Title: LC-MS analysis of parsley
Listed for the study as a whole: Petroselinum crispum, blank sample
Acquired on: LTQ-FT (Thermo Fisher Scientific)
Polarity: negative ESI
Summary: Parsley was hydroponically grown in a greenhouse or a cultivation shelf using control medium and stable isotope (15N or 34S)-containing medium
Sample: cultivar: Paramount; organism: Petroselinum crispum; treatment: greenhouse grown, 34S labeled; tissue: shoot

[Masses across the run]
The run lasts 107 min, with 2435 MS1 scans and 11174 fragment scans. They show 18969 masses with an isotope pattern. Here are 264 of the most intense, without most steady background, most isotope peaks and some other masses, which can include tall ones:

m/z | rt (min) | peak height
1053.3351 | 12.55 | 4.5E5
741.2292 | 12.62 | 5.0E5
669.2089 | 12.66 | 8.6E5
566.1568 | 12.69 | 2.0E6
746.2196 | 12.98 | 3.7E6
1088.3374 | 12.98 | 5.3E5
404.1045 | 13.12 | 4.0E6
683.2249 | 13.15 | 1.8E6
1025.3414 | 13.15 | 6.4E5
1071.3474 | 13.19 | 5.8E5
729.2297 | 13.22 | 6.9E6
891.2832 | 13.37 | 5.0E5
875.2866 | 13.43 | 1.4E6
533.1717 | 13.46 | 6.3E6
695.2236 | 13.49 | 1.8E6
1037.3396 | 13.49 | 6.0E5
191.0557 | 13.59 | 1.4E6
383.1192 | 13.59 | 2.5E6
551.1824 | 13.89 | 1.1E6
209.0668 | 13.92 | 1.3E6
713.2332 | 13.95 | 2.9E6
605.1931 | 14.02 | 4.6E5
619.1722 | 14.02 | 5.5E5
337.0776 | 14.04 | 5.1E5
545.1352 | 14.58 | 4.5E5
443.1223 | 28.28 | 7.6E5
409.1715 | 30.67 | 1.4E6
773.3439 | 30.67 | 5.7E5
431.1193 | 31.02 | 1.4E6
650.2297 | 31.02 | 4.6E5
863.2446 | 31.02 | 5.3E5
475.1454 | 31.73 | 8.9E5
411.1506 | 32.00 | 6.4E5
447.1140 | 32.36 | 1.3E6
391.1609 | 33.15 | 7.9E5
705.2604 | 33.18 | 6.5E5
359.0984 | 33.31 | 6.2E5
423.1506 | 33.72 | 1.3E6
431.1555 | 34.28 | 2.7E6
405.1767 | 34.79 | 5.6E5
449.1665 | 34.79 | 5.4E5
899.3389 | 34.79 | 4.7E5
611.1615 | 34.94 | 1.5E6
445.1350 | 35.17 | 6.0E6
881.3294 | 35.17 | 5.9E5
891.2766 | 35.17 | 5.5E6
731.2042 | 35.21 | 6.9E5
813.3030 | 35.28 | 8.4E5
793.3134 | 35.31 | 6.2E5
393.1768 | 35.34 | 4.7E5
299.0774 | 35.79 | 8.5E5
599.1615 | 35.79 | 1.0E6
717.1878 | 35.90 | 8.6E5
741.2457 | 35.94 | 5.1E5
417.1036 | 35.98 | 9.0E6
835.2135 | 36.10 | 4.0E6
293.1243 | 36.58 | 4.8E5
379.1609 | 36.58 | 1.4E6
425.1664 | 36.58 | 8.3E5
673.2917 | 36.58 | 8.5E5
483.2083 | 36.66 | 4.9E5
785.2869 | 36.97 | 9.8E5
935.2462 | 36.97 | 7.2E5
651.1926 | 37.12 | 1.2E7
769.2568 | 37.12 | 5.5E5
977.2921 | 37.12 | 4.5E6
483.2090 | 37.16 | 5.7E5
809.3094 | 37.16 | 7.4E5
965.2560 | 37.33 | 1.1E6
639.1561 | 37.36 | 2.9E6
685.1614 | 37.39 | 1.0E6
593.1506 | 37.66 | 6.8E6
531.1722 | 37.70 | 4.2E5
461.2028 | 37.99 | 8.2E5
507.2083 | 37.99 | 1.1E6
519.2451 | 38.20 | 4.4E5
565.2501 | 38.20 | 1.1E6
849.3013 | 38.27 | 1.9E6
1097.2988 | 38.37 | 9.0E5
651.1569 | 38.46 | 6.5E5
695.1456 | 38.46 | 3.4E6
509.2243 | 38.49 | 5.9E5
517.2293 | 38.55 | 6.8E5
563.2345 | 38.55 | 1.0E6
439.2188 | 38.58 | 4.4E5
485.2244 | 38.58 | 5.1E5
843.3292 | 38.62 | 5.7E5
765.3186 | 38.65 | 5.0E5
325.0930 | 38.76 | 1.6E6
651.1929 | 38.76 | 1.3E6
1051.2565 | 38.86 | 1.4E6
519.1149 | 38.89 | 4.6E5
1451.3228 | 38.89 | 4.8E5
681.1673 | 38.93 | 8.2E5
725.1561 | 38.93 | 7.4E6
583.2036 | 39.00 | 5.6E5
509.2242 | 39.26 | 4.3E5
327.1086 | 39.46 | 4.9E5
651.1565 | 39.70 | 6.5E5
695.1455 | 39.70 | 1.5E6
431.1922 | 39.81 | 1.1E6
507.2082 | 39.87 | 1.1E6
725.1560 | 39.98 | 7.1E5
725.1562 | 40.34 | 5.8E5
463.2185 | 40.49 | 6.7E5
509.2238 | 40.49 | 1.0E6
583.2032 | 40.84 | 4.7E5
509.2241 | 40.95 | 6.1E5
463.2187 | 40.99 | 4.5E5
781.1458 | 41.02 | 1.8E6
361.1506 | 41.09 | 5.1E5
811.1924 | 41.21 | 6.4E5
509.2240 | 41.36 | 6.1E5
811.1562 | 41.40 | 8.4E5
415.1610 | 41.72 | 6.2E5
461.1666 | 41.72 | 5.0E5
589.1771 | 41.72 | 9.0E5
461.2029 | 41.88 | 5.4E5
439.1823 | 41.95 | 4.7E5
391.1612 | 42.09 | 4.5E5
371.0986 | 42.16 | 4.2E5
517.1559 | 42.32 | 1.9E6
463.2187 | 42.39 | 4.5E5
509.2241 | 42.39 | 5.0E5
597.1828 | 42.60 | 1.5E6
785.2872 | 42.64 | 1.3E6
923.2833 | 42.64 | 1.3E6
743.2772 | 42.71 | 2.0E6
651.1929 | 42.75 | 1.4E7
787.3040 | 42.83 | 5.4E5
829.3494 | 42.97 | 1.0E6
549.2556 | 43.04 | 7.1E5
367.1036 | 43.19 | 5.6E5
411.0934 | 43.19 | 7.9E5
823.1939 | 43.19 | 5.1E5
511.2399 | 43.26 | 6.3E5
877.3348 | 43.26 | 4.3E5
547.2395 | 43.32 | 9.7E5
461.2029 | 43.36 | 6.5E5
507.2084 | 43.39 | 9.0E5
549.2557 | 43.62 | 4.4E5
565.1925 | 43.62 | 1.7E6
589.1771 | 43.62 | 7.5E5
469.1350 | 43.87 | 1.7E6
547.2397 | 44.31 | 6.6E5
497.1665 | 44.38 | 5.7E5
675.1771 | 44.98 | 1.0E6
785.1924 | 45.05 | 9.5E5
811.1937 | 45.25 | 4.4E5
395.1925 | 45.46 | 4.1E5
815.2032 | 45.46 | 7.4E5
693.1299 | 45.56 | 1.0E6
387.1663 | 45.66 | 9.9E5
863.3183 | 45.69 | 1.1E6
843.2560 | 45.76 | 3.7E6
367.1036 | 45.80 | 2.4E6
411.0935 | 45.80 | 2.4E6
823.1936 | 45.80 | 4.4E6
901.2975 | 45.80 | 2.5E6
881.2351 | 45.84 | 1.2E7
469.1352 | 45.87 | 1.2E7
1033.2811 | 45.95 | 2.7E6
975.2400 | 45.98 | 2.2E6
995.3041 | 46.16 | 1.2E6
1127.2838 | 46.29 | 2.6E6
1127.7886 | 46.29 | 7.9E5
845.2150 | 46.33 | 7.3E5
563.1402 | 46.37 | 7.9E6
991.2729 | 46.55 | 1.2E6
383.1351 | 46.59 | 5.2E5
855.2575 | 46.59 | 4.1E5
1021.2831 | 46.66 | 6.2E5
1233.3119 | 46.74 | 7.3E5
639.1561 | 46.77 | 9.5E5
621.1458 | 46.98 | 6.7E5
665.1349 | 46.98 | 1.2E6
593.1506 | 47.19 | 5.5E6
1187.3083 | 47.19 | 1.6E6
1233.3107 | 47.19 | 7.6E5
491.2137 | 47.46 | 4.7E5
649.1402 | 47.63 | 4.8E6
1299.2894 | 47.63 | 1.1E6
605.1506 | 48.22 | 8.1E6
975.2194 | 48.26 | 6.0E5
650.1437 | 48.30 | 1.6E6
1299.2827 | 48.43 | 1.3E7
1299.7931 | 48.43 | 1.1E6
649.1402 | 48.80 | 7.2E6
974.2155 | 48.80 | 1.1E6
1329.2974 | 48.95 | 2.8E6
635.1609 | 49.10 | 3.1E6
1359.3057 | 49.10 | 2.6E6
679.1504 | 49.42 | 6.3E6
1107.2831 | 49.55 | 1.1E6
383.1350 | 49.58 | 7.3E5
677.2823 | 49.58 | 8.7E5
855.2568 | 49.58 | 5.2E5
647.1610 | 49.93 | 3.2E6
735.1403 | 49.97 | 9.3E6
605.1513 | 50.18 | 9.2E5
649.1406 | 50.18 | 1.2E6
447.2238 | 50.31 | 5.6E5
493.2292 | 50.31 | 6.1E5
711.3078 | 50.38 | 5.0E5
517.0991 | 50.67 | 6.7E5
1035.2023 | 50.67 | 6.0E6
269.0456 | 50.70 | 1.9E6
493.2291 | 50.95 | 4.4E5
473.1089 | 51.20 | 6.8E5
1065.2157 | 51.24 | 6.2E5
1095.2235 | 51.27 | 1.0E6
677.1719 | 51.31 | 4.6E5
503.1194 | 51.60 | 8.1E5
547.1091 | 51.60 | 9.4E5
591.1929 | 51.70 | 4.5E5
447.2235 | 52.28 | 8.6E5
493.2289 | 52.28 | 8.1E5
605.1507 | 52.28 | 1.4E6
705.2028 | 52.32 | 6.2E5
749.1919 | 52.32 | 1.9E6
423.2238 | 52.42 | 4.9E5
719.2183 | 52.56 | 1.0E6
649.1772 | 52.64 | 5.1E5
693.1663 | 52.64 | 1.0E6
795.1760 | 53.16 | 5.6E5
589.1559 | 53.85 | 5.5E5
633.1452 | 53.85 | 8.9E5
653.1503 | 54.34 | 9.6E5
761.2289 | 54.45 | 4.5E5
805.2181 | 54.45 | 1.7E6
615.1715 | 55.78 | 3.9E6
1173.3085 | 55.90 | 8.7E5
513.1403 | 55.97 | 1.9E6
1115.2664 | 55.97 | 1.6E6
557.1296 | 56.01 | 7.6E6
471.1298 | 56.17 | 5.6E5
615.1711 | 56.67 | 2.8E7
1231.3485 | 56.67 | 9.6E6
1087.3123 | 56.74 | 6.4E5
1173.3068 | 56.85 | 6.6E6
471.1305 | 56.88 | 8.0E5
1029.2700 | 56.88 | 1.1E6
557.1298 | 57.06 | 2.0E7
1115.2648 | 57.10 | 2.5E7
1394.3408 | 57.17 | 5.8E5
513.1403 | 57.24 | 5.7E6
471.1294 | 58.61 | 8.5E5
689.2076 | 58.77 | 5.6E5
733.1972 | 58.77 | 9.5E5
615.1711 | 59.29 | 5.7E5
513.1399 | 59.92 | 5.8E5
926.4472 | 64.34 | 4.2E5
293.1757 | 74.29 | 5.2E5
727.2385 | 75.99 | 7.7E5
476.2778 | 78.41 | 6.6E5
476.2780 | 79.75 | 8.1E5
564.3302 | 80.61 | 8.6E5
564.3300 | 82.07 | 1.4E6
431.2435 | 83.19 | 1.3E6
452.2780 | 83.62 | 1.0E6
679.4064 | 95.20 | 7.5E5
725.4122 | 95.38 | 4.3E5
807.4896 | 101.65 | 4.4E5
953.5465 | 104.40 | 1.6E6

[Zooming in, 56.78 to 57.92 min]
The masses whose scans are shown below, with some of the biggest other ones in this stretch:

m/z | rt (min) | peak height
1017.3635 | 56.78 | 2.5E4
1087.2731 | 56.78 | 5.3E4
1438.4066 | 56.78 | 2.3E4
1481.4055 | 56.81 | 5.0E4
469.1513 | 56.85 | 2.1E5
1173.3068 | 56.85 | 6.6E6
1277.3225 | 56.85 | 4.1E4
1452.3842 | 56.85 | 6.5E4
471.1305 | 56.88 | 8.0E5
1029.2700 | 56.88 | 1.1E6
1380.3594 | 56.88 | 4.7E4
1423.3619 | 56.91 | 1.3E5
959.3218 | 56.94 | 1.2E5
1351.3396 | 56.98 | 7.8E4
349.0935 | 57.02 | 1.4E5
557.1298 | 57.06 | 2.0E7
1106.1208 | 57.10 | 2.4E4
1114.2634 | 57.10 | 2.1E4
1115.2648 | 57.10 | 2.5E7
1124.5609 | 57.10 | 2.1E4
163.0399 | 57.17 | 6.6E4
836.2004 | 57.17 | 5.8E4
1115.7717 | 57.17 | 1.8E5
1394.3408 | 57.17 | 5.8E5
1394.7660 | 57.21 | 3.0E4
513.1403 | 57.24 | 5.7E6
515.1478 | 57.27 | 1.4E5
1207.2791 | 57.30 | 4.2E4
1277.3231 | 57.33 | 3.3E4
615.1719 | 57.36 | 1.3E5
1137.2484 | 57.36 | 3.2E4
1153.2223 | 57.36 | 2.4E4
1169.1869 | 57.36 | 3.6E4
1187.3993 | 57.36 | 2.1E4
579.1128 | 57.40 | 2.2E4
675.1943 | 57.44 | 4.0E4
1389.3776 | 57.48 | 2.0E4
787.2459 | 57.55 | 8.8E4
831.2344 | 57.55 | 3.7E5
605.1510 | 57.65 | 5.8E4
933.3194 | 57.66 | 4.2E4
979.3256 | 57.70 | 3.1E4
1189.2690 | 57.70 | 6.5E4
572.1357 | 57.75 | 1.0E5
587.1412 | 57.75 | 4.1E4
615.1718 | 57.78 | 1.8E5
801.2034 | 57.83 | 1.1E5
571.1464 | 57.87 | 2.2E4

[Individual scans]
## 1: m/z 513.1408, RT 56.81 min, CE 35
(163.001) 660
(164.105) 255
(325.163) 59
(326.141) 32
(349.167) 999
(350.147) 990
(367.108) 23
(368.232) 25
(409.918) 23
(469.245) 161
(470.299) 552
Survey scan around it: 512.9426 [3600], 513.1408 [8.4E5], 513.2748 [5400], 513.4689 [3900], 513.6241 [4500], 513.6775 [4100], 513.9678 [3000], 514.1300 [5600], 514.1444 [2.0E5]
The ion is C26H25O11-. A better scan would help confirm this. Some main peaks are unassigned, so the spectrum may be mixed.

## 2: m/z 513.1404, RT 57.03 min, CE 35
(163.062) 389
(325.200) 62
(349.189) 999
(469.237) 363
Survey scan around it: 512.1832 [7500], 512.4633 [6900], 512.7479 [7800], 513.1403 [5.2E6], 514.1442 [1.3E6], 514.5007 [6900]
The ion is C26H25O11-. A better scan would help confirm this. Some main peaks are unassigned, so the spectrum may be mixed.

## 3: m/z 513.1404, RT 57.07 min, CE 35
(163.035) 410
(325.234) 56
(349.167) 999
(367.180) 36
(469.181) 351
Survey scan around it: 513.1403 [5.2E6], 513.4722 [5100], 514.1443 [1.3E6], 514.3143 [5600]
The ion is C26H25O11-. A better scan would help confirm this. Some main peaks are unassigned, so the spectrum may be mixed.

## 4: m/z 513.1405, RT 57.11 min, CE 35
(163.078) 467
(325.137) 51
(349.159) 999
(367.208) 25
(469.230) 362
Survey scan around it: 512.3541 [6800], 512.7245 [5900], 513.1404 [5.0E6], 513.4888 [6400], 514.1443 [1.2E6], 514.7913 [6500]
The ion is C26H25O11-. A better scan would help confirm this. Some main peaks are unassigned, so the spectrum may be mixed.

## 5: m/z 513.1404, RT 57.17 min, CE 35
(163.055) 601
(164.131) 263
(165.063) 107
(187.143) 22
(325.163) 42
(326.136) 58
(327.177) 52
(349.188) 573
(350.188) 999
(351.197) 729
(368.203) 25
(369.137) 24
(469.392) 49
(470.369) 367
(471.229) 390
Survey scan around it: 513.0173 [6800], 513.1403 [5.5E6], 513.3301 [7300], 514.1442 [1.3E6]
The ion is C26H25O11-. A better scan would help confirm this. Some main peaks are unassigned, so the spectrum may be mixed.

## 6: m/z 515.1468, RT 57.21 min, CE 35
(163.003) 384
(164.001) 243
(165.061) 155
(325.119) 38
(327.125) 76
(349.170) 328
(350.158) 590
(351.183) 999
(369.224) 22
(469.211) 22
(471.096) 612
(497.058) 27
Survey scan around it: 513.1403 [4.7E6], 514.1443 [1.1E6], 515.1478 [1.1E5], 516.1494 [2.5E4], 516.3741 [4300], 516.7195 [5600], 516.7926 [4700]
Tentative composition C26H25O11-. The selected precursor is its M+2 isotope peak.

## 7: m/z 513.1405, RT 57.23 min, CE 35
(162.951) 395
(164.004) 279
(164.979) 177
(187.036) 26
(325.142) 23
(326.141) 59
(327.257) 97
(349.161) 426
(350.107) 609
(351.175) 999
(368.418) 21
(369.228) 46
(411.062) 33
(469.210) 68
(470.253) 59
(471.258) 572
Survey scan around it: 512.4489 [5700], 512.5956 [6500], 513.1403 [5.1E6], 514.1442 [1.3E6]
The ion is C26H25O11-. A better scan would help confirm this. Some main peaks are unassigned, so the spectrum may be mixed.

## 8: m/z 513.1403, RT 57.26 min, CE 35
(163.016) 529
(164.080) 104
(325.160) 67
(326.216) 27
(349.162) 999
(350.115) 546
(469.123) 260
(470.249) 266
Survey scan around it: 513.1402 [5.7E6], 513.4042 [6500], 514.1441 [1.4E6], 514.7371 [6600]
The ion is C26H25O11-. A better scan would help confirm this. Some main peaks are unassigned, so the spectrum may be mixed.

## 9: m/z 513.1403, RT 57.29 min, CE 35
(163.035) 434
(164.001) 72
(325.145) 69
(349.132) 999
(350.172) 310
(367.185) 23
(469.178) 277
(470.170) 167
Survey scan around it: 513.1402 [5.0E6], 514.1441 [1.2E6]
The ion is C26H25O11-. A better scan would help confirm this. Some main peaks are unassigned, so the spectrum may be mixed.

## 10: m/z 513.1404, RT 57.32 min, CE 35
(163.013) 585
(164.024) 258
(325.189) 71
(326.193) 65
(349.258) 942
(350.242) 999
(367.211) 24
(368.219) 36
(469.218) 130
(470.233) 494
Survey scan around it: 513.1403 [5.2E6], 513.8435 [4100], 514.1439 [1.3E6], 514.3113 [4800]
The ion is C26H25O11-. A better scan would help confirm this. Some main peaks are unassigned, so the spectrum may be mixed.

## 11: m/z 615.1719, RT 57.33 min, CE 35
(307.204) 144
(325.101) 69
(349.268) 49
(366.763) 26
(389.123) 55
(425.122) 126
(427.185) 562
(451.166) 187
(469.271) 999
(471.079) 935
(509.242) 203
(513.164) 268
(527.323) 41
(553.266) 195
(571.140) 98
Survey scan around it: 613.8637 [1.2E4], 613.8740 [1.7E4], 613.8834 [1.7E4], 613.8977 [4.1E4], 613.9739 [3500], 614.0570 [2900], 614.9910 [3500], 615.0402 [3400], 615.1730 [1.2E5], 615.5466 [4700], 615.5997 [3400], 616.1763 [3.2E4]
The ion is C30H31O14-. A better scan would help confirm this. Some main peaks are unassigned, so the spectrum may be mixed.

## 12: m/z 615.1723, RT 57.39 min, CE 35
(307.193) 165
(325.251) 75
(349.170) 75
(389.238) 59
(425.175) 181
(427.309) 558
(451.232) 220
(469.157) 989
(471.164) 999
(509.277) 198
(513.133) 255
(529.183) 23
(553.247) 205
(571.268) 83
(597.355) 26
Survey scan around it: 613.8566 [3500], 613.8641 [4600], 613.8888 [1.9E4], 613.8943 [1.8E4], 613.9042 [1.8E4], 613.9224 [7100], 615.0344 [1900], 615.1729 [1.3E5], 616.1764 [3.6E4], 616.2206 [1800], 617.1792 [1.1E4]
The ion is C30H31O14-. A better scan would help confirm this.

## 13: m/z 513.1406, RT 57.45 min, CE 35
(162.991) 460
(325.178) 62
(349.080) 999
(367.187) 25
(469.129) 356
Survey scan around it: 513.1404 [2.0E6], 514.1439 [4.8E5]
The ion is C26H25O11-. A better scan would help confirm this.

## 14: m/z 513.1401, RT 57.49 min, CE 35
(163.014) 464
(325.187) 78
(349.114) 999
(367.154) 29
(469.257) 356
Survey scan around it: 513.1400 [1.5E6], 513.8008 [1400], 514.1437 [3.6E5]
The ion is C26H25O11-. A better scan would help confirm this.

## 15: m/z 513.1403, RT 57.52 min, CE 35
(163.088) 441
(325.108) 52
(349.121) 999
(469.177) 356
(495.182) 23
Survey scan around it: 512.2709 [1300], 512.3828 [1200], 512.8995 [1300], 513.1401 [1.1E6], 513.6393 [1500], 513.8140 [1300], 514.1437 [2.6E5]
The ion is C26H25O11-. A better scan would help confirm this.

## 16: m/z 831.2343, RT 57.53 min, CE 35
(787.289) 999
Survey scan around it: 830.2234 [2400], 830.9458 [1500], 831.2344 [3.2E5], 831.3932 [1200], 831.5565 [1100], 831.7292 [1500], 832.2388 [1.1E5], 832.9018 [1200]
Tentative composition C39H43O20-. A better scan would help confirm this. Some main peaks are unassigned, so the spectrum may be mixed.

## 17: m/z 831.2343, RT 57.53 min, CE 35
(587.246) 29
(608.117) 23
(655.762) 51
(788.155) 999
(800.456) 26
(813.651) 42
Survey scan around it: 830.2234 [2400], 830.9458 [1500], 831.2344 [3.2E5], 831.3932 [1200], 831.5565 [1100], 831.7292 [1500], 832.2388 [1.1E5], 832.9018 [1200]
Tentative composition C39H43O20-. A better scan would help confirm this. Some main peaks are unassigned, so the spectrum may be mixed.

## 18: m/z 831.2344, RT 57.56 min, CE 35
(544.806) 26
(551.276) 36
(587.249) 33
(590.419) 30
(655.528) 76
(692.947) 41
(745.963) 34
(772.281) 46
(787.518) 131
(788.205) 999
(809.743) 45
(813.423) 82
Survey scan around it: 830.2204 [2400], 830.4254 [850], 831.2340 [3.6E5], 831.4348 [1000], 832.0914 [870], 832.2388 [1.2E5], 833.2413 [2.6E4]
Tentative composition C39H43O20-. A better scan would help confirm this. Some main peaks are unassigned, so the spectrum may be mixed.

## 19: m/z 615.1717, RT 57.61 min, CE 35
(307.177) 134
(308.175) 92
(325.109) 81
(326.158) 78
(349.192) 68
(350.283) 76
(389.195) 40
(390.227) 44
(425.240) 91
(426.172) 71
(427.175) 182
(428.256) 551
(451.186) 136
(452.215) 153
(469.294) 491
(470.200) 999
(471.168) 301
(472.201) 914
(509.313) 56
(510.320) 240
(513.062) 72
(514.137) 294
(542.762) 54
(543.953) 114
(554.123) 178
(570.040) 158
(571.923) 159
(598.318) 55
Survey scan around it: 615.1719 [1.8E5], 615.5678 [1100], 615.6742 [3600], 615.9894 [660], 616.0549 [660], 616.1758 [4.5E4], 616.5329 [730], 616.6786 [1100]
The ion is C30H31O14-. A better scan would help confirm this. Some main peaks are unassigned, so the spectrum may be mixed.

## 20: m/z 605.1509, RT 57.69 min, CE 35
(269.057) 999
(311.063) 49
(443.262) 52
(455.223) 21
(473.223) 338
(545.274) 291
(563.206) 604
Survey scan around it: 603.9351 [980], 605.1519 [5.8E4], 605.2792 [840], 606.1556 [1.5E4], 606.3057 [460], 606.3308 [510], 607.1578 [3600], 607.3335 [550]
The ion is C28H29O15-. A better scan would help confirm this. Some main peaks are unassigned, so the spectrum may be mixed.

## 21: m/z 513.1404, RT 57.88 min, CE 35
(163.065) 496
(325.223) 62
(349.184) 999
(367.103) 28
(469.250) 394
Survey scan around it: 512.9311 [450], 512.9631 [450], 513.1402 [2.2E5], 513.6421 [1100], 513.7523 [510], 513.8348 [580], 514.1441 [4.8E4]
The ion is C26H25O11-. A better scan would help confirm this.

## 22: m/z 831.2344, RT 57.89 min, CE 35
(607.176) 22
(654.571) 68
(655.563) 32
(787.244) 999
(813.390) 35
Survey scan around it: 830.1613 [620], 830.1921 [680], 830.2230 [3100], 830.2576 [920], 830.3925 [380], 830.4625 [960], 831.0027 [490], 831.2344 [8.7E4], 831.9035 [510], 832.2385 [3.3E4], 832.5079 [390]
Tentative composition C39H43O20-. A better scan would help confirm this. (p = 0.78).
Peaks:
- m/z 787.244 C38H43O18- loss of CO2

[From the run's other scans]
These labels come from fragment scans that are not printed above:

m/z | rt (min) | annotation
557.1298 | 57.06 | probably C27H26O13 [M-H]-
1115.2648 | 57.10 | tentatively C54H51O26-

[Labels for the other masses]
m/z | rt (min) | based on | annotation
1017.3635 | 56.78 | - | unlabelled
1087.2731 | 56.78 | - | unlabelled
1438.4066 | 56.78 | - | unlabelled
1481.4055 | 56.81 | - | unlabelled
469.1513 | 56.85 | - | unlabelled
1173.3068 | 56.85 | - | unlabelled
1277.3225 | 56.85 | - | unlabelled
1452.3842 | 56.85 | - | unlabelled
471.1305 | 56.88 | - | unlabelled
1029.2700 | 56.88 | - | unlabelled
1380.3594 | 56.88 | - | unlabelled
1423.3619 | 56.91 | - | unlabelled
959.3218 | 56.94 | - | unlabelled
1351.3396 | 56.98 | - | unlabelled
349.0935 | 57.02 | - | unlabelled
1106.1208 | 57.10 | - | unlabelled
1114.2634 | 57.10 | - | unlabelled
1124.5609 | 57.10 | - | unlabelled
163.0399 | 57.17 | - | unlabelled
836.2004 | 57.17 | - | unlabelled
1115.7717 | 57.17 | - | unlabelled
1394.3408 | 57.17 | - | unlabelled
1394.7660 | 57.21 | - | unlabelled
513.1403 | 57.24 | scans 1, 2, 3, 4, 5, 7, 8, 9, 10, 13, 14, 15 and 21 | probably C26H25O11- (the spectrum may be mixed)
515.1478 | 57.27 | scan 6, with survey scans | probably an isotope peak of 513.1403
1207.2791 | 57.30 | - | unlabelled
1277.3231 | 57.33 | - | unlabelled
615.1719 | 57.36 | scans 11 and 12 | probably C30H31O14- (the spectrum may be mixed)
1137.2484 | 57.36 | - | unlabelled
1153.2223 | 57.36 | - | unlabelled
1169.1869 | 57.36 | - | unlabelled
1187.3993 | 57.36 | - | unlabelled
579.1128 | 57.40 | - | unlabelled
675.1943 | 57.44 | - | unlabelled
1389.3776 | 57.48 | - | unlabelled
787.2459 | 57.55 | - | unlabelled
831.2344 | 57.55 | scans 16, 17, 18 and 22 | tentatively C39H43O20- (the spectrum may be mixed)
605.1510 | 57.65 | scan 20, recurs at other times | probably C28H29O15- (the spectrum may be mixed) (perhaps background, or a peak's tail)
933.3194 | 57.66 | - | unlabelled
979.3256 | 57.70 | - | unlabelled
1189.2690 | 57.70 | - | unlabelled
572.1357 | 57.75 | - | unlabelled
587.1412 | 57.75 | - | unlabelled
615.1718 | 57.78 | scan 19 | probably C30H31O14- (the spectrum may be mixed)
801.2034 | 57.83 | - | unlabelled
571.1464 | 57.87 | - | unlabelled